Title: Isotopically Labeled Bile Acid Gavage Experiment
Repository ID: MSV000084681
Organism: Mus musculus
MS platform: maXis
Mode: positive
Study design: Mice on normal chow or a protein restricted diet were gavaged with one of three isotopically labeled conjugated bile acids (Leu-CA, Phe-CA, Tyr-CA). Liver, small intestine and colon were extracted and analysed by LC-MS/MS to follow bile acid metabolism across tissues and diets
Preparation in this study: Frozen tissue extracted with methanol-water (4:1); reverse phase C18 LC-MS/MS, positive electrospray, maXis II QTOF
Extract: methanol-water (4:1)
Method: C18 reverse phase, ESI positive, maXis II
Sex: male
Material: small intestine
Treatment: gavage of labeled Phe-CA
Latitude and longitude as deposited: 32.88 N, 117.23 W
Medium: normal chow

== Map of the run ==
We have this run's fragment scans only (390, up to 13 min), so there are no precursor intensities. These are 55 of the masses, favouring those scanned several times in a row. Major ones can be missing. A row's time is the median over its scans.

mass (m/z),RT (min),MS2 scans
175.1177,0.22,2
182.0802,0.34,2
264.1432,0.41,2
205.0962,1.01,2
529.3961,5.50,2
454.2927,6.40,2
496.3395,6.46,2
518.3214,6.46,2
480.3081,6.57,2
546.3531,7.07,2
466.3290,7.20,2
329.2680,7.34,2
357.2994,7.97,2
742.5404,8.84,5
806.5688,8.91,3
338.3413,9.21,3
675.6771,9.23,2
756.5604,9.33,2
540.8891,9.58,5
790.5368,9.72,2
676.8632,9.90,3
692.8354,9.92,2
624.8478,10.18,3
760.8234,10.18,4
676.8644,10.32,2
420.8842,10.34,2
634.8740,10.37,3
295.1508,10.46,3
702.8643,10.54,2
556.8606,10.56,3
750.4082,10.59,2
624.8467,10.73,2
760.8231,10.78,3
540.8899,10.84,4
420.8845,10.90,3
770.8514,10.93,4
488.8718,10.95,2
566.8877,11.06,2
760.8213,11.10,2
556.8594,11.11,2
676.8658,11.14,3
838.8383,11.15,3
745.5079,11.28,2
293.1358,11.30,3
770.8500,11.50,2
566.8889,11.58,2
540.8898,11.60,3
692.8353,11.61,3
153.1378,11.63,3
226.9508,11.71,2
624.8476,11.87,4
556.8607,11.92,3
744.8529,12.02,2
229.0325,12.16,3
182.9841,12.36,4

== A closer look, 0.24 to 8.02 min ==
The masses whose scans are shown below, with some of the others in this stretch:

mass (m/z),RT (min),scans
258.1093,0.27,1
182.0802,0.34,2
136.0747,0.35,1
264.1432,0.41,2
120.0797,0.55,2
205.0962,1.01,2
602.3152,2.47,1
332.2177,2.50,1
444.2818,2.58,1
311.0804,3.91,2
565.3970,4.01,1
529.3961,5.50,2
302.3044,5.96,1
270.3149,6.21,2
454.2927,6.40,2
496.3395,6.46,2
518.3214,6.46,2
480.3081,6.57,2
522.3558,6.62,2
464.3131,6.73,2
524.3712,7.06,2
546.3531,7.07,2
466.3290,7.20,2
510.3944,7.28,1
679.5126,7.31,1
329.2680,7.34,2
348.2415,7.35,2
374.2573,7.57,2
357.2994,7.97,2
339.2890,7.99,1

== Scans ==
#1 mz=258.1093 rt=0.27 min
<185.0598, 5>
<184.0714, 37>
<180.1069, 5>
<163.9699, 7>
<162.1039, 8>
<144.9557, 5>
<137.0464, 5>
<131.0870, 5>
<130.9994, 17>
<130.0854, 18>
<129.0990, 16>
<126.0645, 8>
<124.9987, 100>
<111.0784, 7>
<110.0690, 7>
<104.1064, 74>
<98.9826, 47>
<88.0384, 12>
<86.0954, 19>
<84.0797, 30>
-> The ion is C8H21NO6P+. Likely class: Glycerophospholipids.
Peak formulas, by exact mass: 84.0797 C5H10N+; 86.0954 C5H12N+; 88.0384 C3H6NO2+; 98.9826 H4O4P+; 104.1064 C5H14NO+; 124.9987 C2H6O4P+; 130.0854 C6H12NO2+; 184.0714 C5H15NO4P+ (loss of C3H6O2)

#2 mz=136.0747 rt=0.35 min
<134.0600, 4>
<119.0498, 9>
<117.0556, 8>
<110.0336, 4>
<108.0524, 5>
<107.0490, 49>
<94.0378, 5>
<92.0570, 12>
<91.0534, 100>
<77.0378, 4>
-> The ion is C8H10NO+. May be an in-source fragment.
Peak formulas, by exact mass: 77.0378 C6H5+ (loss of C2H5NO); 91.0534 C7H7+ (loss of CH3NO); 107.0490 C7H7O+ (loss of CH3N)

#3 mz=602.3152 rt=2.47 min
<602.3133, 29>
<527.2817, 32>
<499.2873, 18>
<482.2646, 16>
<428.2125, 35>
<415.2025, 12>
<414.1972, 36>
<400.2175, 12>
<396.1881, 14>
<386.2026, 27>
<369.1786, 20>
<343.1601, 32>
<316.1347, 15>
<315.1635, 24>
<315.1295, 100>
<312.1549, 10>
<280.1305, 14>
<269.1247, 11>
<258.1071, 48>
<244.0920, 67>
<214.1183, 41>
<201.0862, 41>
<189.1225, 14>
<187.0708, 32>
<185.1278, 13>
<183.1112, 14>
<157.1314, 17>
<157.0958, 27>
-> Likely formula C25H43N7O10 ([M+H]+, ion C25H44N7O10+). Likely class: Polypeptides.
Peak formulas, by exact mass: 157.0958 C7H13N2O2+; 183.1112 C9H15N2O2+; 185.1278 C9H17N2O2+; 189.1225 C8H17N2O3+; 280.1305 C18H18NO2+; 343.1601 C14H23N4O6+; 396.1881 C22H26N3O4+; 482.2646 C20H40N3O10+; 527.2817 C23H39N6O8+ (loss of C2H5NO2); 602.3133 precursor

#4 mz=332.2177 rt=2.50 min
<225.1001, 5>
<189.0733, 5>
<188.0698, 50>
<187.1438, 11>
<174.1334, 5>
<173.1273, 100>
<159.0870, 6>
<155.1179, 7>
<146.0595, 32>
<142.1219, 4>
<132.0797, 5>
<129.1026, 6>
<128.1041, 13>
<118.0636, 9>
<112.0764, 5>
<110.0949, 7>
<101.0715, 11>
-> Likely formula C15H29N3O5 ([M+H]+, ion C15H30N3O5+).
Peak formulas, by exact mass: 110.0949 C7H12N+; 118.0636 C8H8N+; 132.0797 C9H10N+; 142.1219 C8H16NO+; 146.0595 C9H8NO+; 173.1273 C8H17N2O2+; 187.1438 C9H19N2O2+
Ranked candidates for C15H29N3O5 [M+H]+: Thr-Val-Leu, CC(C)CC(NC(=O)C(NC(=O)C(N)C(C)O)C(C)C)C(=O)O (13%); Thr-Val-Ile, CCC(C)C(NC(=O)C(NC(=O)C(N)C(C)O)C(C)C)C(=O)O (7%); something else (80%)

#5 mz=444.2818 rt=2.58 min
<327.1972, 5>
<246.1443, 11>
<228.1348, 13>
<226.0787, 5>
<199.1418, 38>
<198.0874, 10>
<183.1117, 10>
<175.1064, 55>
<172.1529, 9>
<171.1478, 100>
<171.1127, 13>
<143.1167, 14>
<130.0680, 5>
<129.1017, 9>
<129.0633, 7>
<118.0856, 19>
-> Likely formula C20H37N5O6 ([M+H]+, ion C20H38N5O6+). Likely class: Polypeptides.
Peak formulas, by exact mass: 118.0856 C5H12NO2+; 129.1017 C6H13N2O+; 143.1167 C7H15N2O+; 171.1127 C8H15N2O2+; 171.1478 C9H19N2O+; 175.1064 C7H15N2O3+; 183.1117 C9H15N2O2+; 199.1418 C10H19N2O2+
Ranked candidates for C20H37N5O6 [M+H]+: CC(NC(=O)C(NC(=O)C(N)C(C)C)C(C)C)C(=O)NCC(=O)NC(C(=O)O)C(C)C (in silico) (21%); something else (79%)

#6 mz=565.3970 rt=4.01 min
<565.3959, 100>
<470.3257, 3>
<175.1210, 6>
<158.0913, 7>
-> The ion is C30H53N4O6+. Likely class: Steroids and steroid derivatives.
Peak formulas, by exact mass: 158.0913 C6H12N3O2+; 175.1210 C11H15N2+; 470.3257 C29H44NO4+; 565.3959 precursor
Ranked candidates for C30H52N4O6 [M+H]+: Arg-CA, CC(CCC(=O)NC(CCCNC(=N)N)C(=O)O)C1CCC2C3C(O)CC4CC(O)CCC4(C)C3CC(O)C12C (21%); Arg-gMCA, CC(CCC(=O)NC(CCCNC(=N)N)C(=O)O)C1CCC2C3C(O)C(O)C4CC(O)CCC4(C)C3CCC12C (in silico) (3%); something else (76%)

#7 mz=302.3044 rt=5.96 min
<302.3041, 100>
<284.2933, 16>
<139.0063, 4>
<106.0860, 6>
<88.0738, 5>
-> Likely formula C18H39NO2 ([M+H]+, ion C18H40NO2+).
Peak formulas, by exact mass: 106.0860 C4H12NO2+; 284.2933 C18H38NO+ (loss of H2O); 302.3041 precursor
Ranked candidates for C18H39NO2 [M+H]+: 2,2'-(Tetradecylimino)diethanol, CCCCCCCCCCCCCCN(CCO)CCO (35%); something else (65%)

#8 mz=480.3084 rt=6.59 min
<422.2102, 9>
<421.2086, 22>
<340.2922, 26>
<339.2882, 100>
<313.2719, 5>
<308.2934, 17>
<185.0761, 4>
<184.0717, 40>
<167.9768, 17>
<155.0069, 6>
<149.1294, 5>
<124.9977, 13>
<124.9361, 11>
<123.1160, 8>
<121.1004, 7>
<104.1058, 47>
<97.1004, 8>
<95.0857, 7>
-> The ion is C23H47NO7P+. Likely class: Glycerophospholipids.
Peak formulas, by exact mass: 95.0857 C7H11+; 97.1004 C7H13+; 104.1058 C5H14NO+; 121.1004 C9H13+; 123.1160 C9H15+; 184.0717 C5H15NO4P+; 308.2934 C20H38NO+; 313.2719 C19H37O3+; 339.2882 C21H39O3+

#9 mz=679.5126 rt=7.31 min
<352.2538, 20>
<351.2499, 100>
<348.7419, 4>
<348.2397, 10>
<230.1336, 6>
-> [2M+Na]+ of MG 16:1, C19H36O4. This ion alone may not settle the call.

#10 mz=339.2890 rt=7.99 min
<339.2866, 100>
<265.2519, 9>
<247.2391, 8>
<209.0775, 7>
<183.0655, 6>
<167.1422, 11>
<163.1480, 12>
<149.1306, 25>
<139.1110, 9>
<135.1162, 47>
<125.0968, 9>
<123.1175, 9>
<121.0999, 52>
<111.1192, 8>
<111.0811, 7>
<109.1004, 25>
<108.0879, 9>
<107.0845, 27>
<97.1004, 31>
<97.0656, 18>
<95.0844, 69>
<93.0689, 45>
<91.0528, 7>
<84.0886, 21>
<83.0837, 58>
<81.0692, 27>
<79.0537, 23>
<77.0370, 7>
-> Likely formula C21H40O4 ([M+H-H2O]+, ion C21H39O3+). Likely class: Glycerolipids.
Peak formulas, by exact mass: 79.0537 C6H7+; 81.0692 C6H9+; 91.0528 C7H7+; 93.0689 C7H9+; 95.0844 C7H11+; 97.1004 C7H13+; 107.0845 C8H11+; 109.1004 C8H13+; 121.0999 C9H13+; 135.1162 C10H15+; 139.1110 C9H15O+; 149.1306 C11H17+; 163.1480 C12H19+; 167.1422 C11H19O+; 247.2391 C18H31+ (loss of C3H8O3); 265.2519 C18H33O+ (loss of C3H6O2); 339.2866 precursor

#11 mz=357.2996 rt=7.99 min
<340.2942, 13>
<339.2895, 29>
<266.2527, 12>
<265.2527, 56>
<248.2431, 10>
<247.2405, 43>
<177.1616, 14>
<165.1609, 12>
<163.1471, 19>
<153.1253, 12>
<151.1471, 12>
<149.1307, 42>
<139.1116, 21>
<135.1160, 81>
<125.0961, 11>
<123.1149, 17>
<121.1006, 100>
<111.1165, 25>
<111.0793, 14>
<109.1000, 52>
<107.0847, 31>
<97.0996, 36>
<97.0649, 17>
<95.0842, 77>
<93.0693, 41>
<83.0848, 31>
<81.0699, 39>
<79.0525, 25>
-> Appears at about the same time as scan 10, and the two masses fit one molecule, C21H40O4, as [M+H-H2O]+ there and [M+H]+ here. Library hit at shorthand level: MG 18:1 | C21H40O4 | [M+H]+. The chain is known only by its carbons and double bonds. Belongs to monoacylglycerol.
Peak formulas, by exact mass: 81.0699 C6H9+; 83.0848 C6H11+; 93.0693 C7H9+; 95.0842 C7H11+; 97.0649 C6H9O+; 97.0996 C7H13+; 107.0847 C8H11+; 109.1000 C8H13+; 111.0793 C7H11O+; 111.1165 C8H15+; 121.1006 C9H13+; 125.0961 C8H13O+; 135.1160 C10H15+; 139.1116 C9H15O+; 149.1307 C11H17+; 151.1471 C11H19+; 163.1471 C12H19+; 177.1616 C13H21+; 247.2405 C18H31+

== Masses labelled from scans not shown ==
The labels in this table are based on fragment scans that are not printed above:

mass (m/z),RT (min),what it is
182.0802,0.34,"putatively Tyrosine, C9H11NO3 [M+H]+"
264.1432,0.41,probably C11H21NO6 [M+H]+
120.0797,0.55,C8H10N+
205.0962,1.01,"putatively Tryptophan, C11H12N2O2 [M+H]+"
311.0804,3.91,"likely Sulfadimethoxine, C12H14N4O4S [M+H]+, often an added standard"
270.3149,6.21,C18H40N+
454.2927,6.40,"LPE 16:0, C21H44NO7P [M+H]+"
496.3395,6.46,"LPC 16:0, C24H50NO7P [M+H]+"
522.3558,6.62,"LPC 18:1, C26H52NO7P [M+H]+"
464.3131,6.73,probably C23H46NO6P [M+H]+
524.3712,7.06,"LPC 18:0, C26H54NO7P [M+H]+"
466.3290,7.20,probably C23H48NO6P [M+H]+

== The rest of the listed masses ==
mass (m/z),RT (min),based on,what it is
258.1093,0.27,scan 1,C8H21NO6P+
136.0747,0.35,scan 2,C8H10NO+
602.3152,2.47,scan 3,probably C25H43N7O10 [M+H]+
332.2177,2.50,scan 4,probably C15H29N3O5 [M+H]+
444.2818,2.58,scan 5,probably C20H37N5O6 [M+H]+
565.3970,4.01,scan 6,C30H53N4O6+
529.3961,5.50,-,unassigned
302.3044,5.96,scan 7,probably C18H39NO2 [M+H]+
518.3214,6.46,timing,probably [M+Na]+ of the molecule that gives 496.3395 (LPC 16:0)
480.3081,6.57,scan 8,C23H47NO7P+
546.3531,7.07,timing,probably [M+Na]+ of the molecule that gives 524.3712 (LPC 18:0)
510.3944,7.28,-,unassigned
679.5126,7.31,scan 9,"likely MG 16:1, C19H36O4 [2M+Na]+"
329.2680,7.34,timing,probably [M+H]+ of the molecule that gives 679.5126 (likely MG 16:1)
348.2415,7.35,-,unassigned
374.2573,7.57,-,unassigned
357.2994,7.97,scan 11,"putatively MG 18:1, C21H40O4 [M+H]+"
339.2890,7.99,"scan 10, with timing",probably [M+H-H2O]+ of the molecule that gives 357.2994 (putatively MG 18:1)

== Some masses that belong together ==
- At 6.46 min, 2 masses probably come from one molecule, LPC 16:0 (C24H50NO7P): 496.3395 [M+H]+ and 518.3214 [M+Na]+.
- At 7.06 min, 2 masses probably come from one molecule, LPC 18:0 (C26H54NO7P): 524.3712 [M+H]+ and 546.3531 [M+Na]+.
- At 7.31 min, 2 masses probably come from one molecule, likely MG 16:1 (C19H36O4): 679.5126 [2M+Na]+ and 329.2680 [M+H]+.
- At 7.97 min, 2 masses probably come from one molecule, putatively MG 18:1 (C21H40O4): 357.2994 [M+H]+ and 339.2890 [M+H-H2O]+.